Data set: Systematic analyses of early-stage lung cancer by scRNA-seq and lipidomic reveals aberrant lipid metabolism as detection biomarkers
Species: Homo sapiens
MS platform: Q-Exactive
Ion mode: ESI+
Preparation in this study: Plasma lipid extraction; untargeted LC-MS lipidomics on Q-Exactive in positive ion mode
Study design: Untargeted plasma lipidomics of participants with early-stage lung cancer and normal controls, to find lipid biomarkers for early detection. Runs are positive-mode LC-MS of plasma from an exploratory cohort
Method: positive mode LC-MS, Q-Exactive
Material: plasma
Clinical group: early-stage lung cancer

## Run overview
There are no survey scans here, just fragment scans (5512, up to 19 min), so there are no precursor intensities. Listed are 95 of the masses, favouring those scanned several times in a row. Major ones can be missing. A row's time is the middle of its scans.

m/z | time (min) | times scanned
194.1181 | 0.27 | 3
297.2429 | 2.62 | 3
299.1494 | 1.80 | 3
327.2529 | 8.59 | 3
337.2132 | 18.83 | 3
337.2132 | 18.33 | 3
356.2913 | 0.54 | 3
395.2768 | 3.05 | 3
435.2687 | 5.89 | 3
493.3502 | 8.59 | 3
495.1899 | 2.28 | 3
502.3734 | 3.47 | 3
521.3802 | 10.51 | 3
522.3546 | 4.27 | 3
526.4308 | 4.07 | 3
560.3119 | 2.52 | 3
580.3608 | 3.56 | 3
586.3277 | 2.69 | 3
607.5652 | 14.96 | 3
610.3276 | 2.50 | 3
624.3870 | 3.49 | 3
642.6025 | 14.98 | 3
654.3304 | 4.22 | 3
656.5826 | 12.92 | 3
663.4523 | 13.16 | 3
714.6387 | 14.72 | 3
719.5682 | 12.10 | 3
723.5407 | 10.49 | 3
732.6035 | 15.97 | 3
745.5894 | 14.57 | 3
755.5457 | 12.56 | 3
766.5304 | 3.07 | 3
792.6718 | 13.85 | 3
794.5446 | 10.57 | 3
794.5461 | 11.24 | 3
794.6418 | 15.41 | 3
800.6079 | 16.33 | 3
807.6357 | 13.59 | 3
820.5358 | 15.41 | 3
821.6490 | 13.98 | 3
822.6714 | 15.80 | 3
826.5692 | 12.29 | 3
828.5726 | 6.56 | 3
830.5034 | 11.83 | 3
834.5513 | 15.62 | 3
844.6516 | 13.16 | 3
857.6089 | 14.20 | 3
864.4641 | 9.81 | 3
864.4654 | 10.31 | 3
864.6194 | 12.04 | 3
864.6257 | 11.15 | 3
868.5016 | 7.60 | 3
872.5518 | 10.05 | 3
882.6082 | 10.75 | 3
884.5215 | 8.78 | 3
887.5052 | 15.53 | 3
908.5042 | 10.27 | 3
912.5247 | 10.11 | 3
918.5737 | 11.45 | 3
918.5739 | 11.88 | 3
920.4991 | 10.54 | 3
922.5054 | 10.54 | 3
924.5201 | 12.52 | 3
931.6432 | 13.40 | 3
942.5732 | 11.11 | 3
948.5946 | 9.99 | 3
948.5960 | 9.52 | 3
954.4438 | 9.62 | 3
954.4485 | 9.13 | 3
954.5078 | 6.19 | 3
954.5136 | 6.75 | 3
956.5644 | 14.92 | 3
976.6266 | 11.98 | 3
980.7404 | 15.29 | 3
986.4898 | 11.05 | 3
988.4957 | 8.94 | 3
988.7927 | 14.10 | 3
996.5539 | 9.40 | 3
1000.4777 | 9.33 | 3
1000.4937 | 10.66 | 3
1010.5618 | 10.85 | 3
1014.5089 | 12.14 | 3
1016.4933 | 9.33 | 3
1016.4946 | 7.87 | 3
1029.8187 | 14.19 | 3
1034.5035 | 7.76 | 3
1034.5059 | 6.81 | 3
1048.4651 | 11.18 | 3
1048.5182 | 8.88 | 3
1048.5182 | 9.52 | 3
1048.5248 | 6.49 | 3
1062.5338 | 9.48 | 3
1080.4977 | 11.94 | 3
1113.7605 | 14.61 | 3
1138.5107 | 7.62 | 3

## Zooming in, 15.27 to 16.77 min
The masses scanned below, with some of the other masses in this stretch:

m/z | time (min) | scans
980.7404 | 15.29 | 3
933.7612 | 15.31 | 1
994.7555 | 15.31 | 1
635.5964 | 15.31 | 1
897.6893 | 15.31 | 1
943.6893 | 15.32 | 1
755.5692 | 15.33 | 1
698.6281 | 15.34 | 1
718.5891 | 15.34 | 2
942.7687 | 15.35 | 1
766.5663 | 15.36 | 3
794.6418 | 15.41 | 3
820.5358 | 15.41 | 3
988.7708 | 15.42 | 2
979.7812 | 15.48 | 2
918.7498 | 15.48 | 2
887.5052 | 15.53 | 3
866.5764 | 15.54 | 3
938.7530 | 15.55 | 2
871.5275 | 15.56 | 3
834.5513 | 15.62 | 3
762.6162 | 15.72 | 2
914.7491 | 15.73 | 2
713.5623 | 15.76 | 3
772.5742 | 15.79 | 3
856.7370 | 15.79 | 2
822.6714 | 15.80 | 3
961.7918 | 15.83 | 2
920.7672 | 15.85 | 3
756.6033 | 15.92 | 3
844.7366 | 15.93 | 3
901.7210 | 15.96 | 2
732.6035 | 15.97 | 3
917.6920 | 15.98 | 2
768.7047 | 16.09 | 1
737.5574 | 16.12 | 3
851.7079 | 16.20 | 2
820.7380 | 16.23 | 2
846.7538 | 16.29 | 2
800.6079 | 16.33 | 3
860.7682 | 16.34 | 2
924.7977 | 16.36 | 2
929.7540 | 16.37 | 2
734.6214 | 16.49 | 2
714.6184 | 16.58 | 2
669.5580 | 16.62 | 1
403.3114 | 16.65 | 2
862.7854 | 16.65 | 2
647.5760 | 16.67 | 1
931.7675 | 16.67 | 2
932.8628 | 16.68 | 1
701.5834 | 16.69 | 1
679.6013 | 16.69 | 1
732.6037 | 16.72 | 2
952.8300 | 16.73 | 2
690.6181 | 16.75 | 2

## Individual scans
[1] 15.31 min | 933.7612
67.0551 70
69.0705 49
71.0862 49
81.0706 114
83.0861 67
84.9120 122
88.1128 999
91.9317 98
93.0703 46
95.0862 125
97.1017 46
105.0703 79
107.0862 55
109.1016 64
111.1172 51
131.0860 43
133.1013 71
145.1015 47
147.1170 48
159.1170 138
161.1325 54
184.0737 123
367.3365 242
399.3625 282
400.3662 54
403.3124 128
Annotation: Tentative composition C59H101N2O6+. Another ion of the same compound would help confirm this.
Peak formulas, by exact mass:
  67.0551 C5H7+
  69.0705 C5H9+
  71.0862 C5H11+
  81.0706 C6H9+
  83.0861 C6H11+
  88.1128 C5H14N+
  93.0703 C7H9+
  95.0862 C7H11+
  97.1017 C7H13+
  105.0703 C8H9+
  107.0862 C8H11+
  109.1016 C8H13+
  111.1172 C8H15+
  131.0860 C10H11+
  133.1013 C10H13+
  145.1015 C11H13+
  147.1170 C11H15+
  159.1170 C12H15+
  161.1325 C12H17+
  367.3365 C27H43+
  399.3625 C28H47O+
  403.3124 C28H39N2+

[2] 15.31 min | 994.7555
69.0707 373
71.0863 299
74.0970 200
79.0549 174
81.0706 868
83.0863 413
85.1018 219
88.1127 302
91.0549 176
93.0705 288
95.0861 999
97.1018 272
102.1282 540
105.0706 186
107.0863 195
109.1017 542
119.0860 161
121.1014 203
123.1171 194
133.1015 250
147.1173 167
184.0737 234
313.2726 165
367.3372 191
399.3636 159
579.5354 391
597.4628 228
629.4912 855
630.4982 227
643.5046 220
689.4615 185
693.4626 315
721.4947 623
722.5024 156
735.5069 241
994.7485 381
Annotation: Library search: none. Formula: undetermined. By mass alone: 147.1173 C11H15+, 133.1015 C10H13+, 123.1171 C9H15+, 121.1014 C9H13+, 119.0860 C9H11+, 109.1017 C8H13+, 107.0863 C8H11+, 105.0706 C8H9+, 102.1282 C6H16N+, 97.1018 C7H13+, 95.0861 C7H11+, 93.0705 C7H9+, 91.0549 C7H7+, 88.1127 C5H14N+, 85.1018 C6H13+, 83.0863 C6H11+, 81.0706 C6H9+, 79.0549 C6H7+, 74.0970 C4H12N+, 71.0863 C5H11+, 69.0707 C5H9+. Commonly read as 91.0549 (benzyl or tropylium), though other structures fit.

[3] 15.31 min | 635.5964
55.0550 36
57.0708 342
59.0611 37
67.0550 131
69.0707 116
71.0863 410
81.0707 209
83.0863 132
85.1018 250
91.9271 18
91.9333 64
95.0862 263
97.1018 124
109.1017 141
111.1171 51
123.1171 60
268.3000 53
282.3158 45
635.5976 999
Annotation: Tentative composition C41H79O4+.
Peak formulas, by exact mass:
  55.0550 C4H7+
  57.0708 C4H9+
  67.0550 C5H7+
  69.0707 C5H9+
  71.0863 C5H11+
  81.0707 C6H9+
  83.0863 C6H11+
  85.1018 C6H13+
  95.0862 C7H11+
  97.1018 C7H13+
  109.1017 C8H13+
  111.1171 C8H15+
  123.1171 C9H15+
  635.5976 precursor

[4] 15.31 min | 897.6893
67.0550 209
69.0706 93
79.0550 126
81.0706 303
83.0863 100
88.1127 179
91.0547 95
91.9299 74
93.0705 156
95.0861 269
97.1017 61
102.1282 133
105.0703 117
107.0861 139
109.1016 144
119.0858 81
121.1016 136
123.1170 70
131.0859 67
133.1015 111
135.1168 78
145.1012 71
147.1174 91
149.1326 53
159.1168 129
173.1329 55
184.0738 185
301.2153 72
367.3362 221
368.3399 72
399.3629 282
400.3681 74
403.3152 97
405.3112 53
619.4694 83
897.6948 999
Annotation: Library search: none. Formula: undetermined. By mass alone: 173.1329 C13H17+, 159.1168 C12H15+, 149.1326 C11H17+, 147.1174 C11H15+, 145.1012 C11H13+, 135.1168 C10H15+, 133.1015 C10H13+, 131.0859 C10H11+, 123.1170 C9H15+, 121.1016 C9H13+, 119.0858 C9H11+, 109.1016 C8H13+, 107.0861 C8H11+, 105.0703 C8H9+, 102.1282 C6H16N+, 97.1017 C7H13+, 95.0861 C7H11+, 93.0705 C7H9+, 91.0547 C7H7+, 88.1127 C5H14N+, 83.0863 C6H11+, 81.0706 C6H9+, 79.0550 C6H7+, 69.0706 C5H9+, 67.0550 C5H7+. Commonly read as 91.0547 (benzyl or tropylium), though other structures fit.

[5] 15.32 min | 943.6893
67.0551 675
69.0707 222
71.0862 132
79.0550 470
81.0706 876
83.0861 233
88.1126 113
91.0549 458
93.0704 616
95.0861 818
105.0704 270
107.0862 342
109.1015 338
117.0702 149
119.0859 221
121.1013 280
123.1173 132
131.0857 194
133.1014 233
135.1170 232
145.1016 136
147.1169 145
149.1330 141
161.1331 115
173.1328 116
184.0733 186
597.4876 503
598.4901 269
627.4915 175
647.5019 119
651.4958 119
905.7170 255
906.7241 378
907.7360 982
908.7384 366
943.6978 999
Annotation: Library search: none. Formula: undetermined. By mass alone: 173.1328 C13H17+, 161.1331 C12H17+, 149.1330 C11H17+, 147.1169 C11H15+, 145.1016 C11H13+, 135.1170 C10H15+, 133.1014 C10H13+, 131.0857 C10H11+, 123.1173 C9H15+, 121.1013 C9H13+, 119.0859 C9H11+, 117.0702 C9H9+, 109.1015 C8H13+, 107.0862 C8H11+, 105.0704 C8H9+, 95.0861 C7H11+, 93.0704 C7H9+, 91.0549 C7H7+, 88.1126 C5H14N+, 83.0861 C6H11+, 81.0706 C6H9+, 79.0550 C6H7+, 71.0862 C5H11+, 69.0707 C5H9+, 67.0551 C5H7+. Commonly read as 91.0549 (benzyl or tropylium), though other structures fit.

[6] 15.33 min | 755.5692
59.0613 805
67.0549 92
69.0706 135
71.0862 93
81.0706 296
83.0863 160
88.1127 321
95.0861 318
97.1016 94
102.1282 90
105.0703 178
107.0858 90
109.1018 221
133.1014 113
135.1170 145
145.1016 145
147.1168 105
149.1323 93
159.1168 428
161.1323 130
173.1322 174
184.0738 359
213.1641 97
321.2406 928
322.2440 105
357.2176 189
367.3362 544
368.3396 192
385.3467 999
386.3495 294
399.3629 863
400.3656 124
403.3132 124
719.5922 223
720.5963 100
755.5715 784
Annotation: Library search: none. Formula: undetermined. By mass alone: 159.1168 C12H15+, 147.1168 C11H15+, 145.1016 C11H13+, 135.1170 C10H15+, 133.1014 C10H13+, 109.1018 C8H13+, 107.0858 C8H11+, 105.0703 C8H9+, 102.1282 C6H16N+, 97.1016 C7H13+, 95.0861 C7H11+, 88.1127 C5H14N+, 83.0863 C6H11+, 81.0706 C6H9+, 71.0862 C5H11+, 69.0706 C5H9+, 67.0549 C5H7+, 59.0613 C2H7N2+.

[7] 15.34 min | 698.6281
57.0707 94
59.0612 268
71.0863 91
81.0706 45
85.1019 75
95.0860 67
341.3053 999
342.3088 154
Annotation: Tentative composition C42H84NO6+.
Peak formulas, by exact mass:
  57.0707 C4H9+
  71.0863 C5H11+
  81.0706 C6H9+
  85.1019 C6H13+
  95.0860 C7H11+
  341.3053 C21H41O3+

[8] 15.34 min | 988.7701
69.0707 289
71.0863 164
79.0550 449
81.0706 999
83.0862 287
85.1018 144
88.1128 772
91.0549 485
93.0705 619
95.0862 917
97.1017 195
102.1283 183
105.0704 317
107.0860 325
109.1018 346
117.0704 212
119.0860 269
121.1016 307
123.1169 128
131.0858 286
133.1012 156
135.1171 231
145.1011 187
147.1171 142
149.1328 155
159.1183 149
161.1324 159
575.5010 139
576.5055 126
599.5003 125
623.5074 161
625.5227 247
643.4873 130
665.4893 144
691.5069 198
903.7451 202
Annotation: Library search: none. Formula: undetermined. By mass alone: 161.1324 C12H17+, 159.1183 C12H15+, 149.1328 C11H17+, 147.1171 C11H15+, 145.1011 C11H13+, 135.1171 C10H15+, 133.1012 C10H13+, 131.0858 C10H11+, 123.1169 C9H15+, 121.1016 C9H13+, 119.0860 C9H11+, 117.0704 C9H9+, 109.1018 C8H13+, 107.0860 C8H11+, 105.0704 C8H9+, 102.1283 C6H16N+, 97.1017 C7H13+, 95.0862 C7H11+, 93.0705 C7H9+, 91.0549 C7H7+, 88.1128 C5H14N+, 85.1018 C6H13+, 83.0862 C6H11+, 81.0706 C6H9+, 79.0550 C6H7+, 71.0863 C5H11+, 69.0707 C5H9+. Commonly read as 91.0549 (benzyl or tropylium), though other structures fit.

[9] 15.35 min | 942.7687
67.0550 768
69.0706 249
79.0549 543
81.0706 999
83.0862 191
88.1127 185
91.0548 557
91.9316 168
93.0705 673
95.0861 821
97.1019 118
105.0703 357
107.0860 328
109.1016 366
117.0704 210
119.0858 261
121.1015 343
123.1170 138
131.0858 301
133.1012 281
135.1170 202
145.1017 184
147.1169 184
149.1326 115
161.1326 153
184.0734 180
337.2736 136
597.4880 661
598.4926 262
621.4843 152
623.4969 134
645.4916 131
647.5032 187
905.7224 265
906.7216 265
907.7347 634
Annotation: Tentative composition C56H105NNaO8+. Another ion of the same compound would help confirm this.
Peak formulas, by exact mass:
  67.0550 C5H7+
  69.0706 C5H9+
  79.0549 C6H7+
  81.0706 C6H9+
  83.0862 C6H11+
  88.1127 C5H14N+
  91.0548 C7H7+
  93.0705 C7H9+
  95.0861 C7H11+
  97.1019 C7H13+
  105.0703 C8H9+
  107.0860 C8H11+
  109.1016 C8H13+
  117.0704 C9H9+
  119.0858 C9H11+
  121.1015 C9H13+
  123.1170 C9H15+
  131.0858 C10H11+
  133.1012 C10H13+
  135.1170 C10H15+
  145.1017 C11H13+
  147.1169 C11H15+
  149.1326 C11H17+
  161.1326 C12H17+
  597.4880 C37H66NaO4+

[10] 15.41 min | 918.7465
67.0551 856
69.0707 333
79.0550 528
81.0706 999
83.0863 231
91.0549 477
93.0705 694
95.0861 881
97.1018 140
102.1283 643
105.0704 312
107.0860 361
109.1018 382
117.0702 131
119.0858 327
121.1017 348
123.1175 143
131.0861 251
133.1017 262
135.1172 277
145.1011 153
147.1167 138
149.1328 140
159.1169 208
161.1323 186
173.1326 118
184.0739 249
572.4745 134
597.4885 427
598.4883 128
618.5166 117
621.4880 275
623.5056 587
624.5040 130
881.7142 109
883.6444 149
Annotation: Ion formula C59H100NO6+; adduct and structure open.
Peak formulas, by exact mass:
  67.0551 C5H7+
  69.0707 C5H9+
  79.0550 C6H7+
  81.0706 C6H9+
  83.0863 C6H11+
  91.0549 C7H7+
  93.0705 C7H9+
  95.0861 C7H11+
  97.1018 C7H13+
  105.0704 C8H9+
  107.0860 C8H11+
  109.1018 C8H13+
  117.0702 C9H9+
  119.0858 C9H11+
  121.1017 C9H13+
  123.1175 C9H15+
  131.0861 C10H11+
  133.1017 C10H13+
  135.1172 C10H15+
  145.1011 C11H13+
  147.1167 C11H15+
  149.1328 C11H17+
  159.1169 C12H15+
  161.1323 C12H17+
  173.1326 C13H17+
  597.4885 C39H65O4+
  598.4883 C38H64NO4+
  621.4880 C41H65O4+
  623.5056 C41H67O4+
  624.5040 C40H66NO4+

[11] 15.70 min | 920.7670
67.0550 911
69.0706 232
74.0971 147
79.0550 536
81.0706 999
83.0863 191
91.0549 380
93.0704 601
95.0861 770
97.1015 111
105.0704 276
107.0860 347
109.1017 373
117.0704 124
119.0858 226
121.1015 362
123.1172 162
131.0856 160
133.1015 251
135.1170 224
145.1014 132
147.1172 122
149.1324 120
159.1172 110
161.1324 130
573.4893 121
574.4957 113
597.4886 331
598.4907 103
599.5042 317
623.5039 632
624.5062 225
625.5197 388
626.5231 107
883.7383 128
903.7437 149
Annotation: Ion formula C59H102NO6+; adduct and structure open.
Peak formulas, by exact mass:
  67.0550 C5H7+
  69.0706 C5H9+
  79.0550 C6H7+
  81.0706 C6H9+
  83.0863 C6H11+
  91.0549 C7H7+
  93.0704 C7H9+
  95.0861 C7H11+
  97.1015 C7H13+
  105.0704 C8H9+
  107.0860 C8H11+
  109.1017 C8H13+
  117.0704 C9H9+
  119.0858 C9H11+
  121.1015 C9H13+
  123.1172 C9H15+
  131.0856 C10H11+
  133.1015 C10H13+
  135.1170 C10H15+
  145.1014 C11H13+
  147.1172 C11H15+
  149.1324 C11H17+
  159.1172 C12H15+
  161.1324 C12H17+
  573.4893 C37H65O4+
  574.4957 C37H66O4+•
  597.4886 C39H65O4+
  599.5042 C39H67O4+
  623.5039 C41H67O4+
  625.5197 C41H69O4+
  903.7437 C59H99O6+ loss of NH3

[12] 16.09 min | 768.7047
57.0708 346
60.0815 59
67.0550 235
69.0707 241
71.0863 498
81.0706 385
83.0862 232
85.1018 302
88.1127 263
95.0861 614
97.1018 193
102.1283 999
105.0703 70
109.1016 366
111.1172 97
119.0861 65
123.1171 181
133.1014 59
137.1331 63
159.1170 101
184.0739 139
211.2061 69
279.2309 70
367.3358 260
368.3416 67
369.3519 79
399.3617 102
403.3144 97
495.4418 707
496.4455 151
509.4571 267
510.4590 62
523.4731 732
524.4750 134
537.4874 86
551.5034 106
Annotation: Ion formula C47H94NO6+; adduct and structure open. Likely class: Glycerolipids.
Peak formulas, by exact mass:
  57.0708 C4H9+
  67.0550 C5H7+
  69.0707 C5H9+
  71.0863 C5H11+
  81.0706 C6H9+
  83.0862 C6H11+
  85.1018 C6H13+
  95.0861 C7H11+
  97.1018 C7H13+
  105.0703 C8H9+
  109.1016 C8H13+
  111.1172 C8H15+
  119.0861 C9H11+
  123.1171 C9H15+
  133.1014 C10H13+
  137.1331 C10H17+
  159.1170 C12H15+
  211.2061 C14H27O+
  367.3358 C27H43+
  369.3519 C27H45+
  399.3617 C28H47O+
  495.4418 C31H59O4+
  509.4571 C32H61O4+
  523.4731 C33H63O4+
  537.4874 C34H65O4+
  551.5034 C35H67O4+

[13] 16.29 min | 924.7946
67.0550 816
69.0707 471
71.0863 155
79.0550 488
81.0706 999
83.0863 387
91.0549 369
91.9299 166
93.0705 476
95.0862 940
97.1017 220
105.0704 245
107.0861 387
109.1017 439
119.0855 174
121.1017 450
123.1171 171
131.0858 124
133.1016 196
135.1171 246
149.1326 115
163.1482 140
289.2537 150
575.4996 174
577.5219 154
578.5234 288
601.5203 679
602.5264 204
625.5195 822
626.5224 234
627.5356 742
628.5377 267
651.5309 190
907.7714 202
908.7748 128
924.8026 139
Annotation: Tentative composition C59H106NO6+.
Peak formulas, by exact mass:
  67.0550 C5H7+
  69.0707 C5H9+
  71.0863 C5H11+
  79.0550 C6H7+
  81.0706 C6H9+
  83.0863 C6H11+
  91.0549 C7H7+
  93.0705 C7H9+
  95.0862 C7H11+
  97.1017 C7H13+
  105.0704 C8H9+
  107.0861 C8H11+
  109.1017 C8H13+
  119.0855 C9H11+
  121.1017 C9H13+
  123.1171 C9H15+
  131.0858 C10H11+
  133.1016 C10H13+
  135.1171 C10H15+
  149.1326 C11H17+
  163.1482 C12H19+
  289.2537 C20H33O+
  577.5219 C37H69O4+
  601.5203 C39H69O4+
  625.5195 C41H69O4+
  627.5356 C41H71O4+
  908.7748 C58H102NO6+ loss of CH4
  924.8026 precursor

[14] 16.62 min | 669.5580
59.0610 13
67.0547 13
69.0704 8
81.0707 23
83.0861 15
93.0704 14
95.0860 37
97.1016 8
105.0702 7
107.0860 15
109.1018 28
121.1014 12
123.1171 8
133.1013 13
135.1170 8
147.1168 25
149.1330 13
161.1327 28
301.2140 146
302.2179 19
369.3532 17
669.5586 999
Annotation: Tentatively the lipid CE 18:3 (C45H74O2, [M+Na]+).
Peak formulas, by exact mass:
  67.0547 C5H7+
  69.0704 C5H9+
  81.0707 C6H9+
  83.0861 C6H11+
  93.0704 C7H9+
  95.0860 C7H11+
  97.1016 C7H13+
  105.0702 C8H9+
  107.0860 C8H11+
  109.1018 C8H13+
  121.1014 C9H13+
  123.1171 C9H15+
  133.1013 C10H13+
  135.1170 C10H15+
  147.1168 C11H15+
  149.1330 C11H17+
  161.1327 C12H17+
  301.2140 C18H30NaO2+
  669.5586 precursor

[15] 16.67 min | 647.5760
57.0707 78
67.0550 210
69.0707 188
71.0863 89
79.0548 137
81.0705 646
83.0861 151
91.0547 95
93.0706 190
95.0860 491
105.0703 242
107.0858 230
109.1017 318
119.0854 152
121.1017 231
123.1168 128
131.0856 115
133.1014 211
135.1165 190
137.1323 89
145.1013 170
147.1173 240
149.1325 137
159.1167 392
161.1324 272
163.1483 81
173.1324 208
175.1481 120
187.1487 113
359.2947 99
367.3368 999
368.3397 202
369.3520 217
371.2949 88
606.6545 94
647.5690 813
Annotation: Elutes with scan 14, and the two masses fit one molecule, C45H74O2, as [M+Na]+ there and [M+H]+ here. Without that clue: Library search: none. Tentative formulas, best first: C45H75O2+, score 0.77. If C45H75O2+: assigned product ions: 371.2949 C25H39O2+, 369.3520 C27H45+, 367.3368 C27H43+, 359.2947 C24H39O2+, 187.1487 C14H19+, 175.1481 C13H19+, 173.1324 C13H17+, 163.1483 C12H19+, 161.1324 C12H17+, 159.1167 C12H15+, 149.1325 C11H17+, 147.1173 C11H15+, 145.1013 C11H13+, 137.1323 C10H17+, 135.1165 C10H15+, 133.1014 C10H13+, 131.0856 C10H11+, 123.1168 C9H15+, 121.1017 C9H13+, 119.0854 C9H11+, 109.1017 C8H13+, 107.0858 C8H11+, 105.0703 C8H9+, 95.0860 C7H11+, 93.0706 C7H9+, 91.0547 C7H7+, 83.0861 C6H11+, 81.0705 C6H9+, 79.0548 C6H7+, 71.0863 C5H11+, 69.0707 C5H9+, 67.0550 C5H7+, 57.0707 C4H9+.

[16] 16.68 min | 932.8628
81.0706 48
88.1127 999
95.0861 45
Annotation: Tentative composition C59H114NO6+.
Peak formulas, by exact mass:
  81.0706 C6H9+
  95.0861 C7H11+

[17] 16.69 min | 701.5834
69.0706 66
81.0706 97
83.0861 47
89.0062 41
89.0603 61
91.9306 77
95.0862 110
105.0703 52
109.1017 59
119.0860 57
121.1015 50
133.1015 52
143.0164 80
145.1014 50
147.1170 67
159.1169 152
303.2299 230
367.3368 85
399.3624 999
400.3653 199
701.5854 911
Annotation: Tentative composition C46H78NaO3+.
Peak formulas, by exact mass:
  69.0706 C5H9+
  81.0706 C6H9+
  83.0861 C6H11+
  95.0862 C7H11+
  105.0703 C8H9+
  109.1017 C8H13+
  119.0860 C9H11+
  121.1015 C9H13+
  133.1015 C10H13+
  145.1014 C11H13+
  147.1170 C11H15+
  159.1169 C12H15+
  303.2299 C18H32NaO2+
  701.5854 precursor

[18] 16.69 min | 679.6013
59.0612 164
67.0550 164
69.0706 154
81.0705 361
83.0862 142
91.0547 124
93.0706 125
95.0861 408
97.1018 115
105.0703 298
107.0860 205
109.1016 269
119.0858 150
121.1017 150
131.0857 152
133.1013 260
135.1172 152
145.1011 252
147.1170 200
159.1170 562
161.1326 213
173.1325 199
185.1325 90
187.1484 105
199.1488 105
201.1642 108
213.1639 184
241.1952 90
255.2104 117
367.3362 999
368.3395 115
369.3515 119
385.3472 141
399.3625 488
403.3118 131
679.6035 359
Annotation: Ion formula C46H79O3+; adduct and structure open. Another ion of the same compound would help confirm this.
Peak formulas, by exact mass:
  67.0550 C5H7+
  69.0706 C5H9+
  81.0705 C6H9+
  83.0862 C6H11+
  91.0547 C7H7+
  93.0706 C7H9+
  95.0861 C7H11+
  97.1018 C7H13+
  105.0703 C8H9+
  107.0860 C8H11+
  109.1016 C8H13+
  119.0858 C9H11+
  121.1017 C9H13+
  131.0857 C10H11+
  133.1013 C10H13+
  135.1172 C10H15+
  145.1011 C11H13+
  147.1170 C11H15+
  159.1170 C12H15+
  161.1326 C12H17+
  173.1325 C13H17+
  185.1325 C14H17+
  187.1484 C14H19+
  199.1488 C15H19+
  201.1642 C15H21+
  213.1639 C16H21+
  241.1952 C18H25+
  255.2104 C19H27+
  367.3362 C27H43+
  369.3515 C27H45+
  385.3472 C27H45O+
  399.3625 C28H47O+
  679.6035 precursor

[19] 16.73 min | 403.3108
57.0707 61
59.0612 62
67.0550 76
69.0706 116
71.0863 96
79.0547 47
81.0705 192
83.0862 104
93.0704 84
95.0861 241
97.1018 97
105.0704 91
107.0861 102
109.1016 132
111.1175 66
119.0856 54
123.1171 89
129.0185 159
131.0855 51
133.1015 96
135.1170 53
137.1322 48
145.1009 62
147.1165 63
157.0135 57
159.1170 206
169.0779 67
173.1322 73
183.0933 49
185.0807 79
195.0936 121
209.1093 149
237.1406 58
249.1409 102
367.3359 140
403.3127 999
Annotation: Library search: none. Tentative formulas, best first: C28H39N2+, score 0.35; C27H44Cl+, score 0.12. Neutral losses: HCl to 367.3359. By mass alone: 159.1170 C12H15+, 135.1170 C10H15+, 133.1015 C10H13+, 131.0855 C10H11+, 123.1171 C9H15+, 119.0856 C9H11+, 111.1175 C8H15+, 109.1016 C8H13+, 107.0861 C8H11+, 105.0704 C8H9+, 97.1018 C7H13+, 95.0861 C7H11+, 93.0704 C7H9+, 83.0862 C6H11+, 81.0705 C6H9+, 79.0547 C6H7+, 71.0863 C5H11+, 69.0706 C5H9+, 67.0550 C5H7+, 59.0612 C2H7N2+, 57.0707 C4H9+.

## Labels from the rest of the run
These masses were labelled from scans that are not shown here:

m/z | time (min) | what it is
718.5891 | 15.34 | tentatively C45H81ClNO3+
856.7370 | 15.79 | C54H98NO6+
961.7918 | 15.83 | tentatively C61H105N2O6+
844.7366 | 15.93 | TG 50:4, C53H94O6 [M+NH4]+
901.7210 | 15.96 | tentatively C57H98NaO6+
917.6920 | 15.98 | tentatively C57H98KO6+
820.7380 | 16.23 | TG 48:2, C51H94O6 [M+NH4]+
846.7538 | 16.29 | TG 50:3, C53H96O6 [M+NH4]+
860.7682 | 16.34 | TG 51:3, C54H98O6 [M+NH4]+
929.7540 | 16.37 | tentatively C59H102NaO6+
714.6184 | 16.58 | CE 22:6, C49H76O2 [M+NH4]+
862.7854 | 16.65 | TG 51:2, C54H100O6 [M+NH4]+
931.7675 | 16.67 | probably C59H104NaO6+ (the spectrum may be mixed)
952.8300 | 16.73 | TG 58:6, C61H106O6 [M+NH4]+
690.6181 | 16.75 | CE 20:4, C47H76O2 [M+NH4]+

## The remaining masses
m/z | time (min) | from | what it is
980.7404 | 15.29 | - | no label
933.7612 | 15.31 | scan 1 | tentatively C59H101N2O6+
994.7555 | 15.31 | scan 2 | no label
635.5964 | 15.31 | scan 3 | tentatively C41H79O4+
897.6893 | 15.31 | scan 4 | no label
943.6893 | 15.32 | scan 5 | no label
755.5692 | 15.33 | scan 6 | no label
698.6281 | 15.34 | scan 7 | tentatively C42H84NO6+
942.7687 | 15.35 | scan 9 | tentatively C56H105NNaO8+
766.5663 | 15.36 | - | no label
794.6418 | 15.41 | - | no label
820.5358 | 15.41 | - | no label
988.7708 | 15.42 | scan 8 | no label
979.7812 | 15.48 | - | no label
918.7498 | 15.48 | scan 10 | C59H100NO6+
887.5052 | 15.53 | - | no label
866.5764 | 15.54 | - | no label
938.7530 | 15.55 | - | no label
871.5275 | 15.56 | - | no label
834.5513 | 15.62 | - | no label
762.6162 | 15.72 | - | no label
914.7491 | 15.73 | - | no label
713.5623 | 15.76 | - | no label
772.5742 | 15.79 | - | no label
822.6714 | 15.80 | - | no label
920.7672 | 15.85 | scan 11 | C59H102NO6+
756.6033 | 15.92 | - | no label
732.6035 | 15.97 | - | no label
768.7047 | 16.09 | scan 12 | C47H94NO6+
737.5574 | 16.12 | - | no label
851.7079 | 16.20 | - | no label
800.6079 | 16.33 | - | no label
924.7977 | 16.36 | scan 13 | tentatively C59H106NO6+
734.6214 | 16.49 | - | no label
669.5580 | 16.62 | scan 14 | tentatively CE 18:3, C45H74O2 [M+Na]+
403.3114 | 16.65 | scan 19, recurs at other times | no label (perhaps background, or a peak's tail)
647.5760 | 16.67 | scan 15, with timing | probably [M+H]+ of the molecule that gives 669.5580 (tentatively CE 18:3)
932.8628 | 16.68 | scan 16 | tentatively C59H114NO6+
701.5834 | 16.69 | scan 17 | tentatively C46H78NaO3+
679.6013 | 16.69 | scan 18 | probably C46H79O3+
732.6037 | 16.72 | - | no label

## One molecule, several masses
- At 16.62 min, 2 masses probably come from one molecule, tentatively CE 18:3 (C45H74O2): 669.5580 [M+Na]+ and 647.5760 [M+H]+.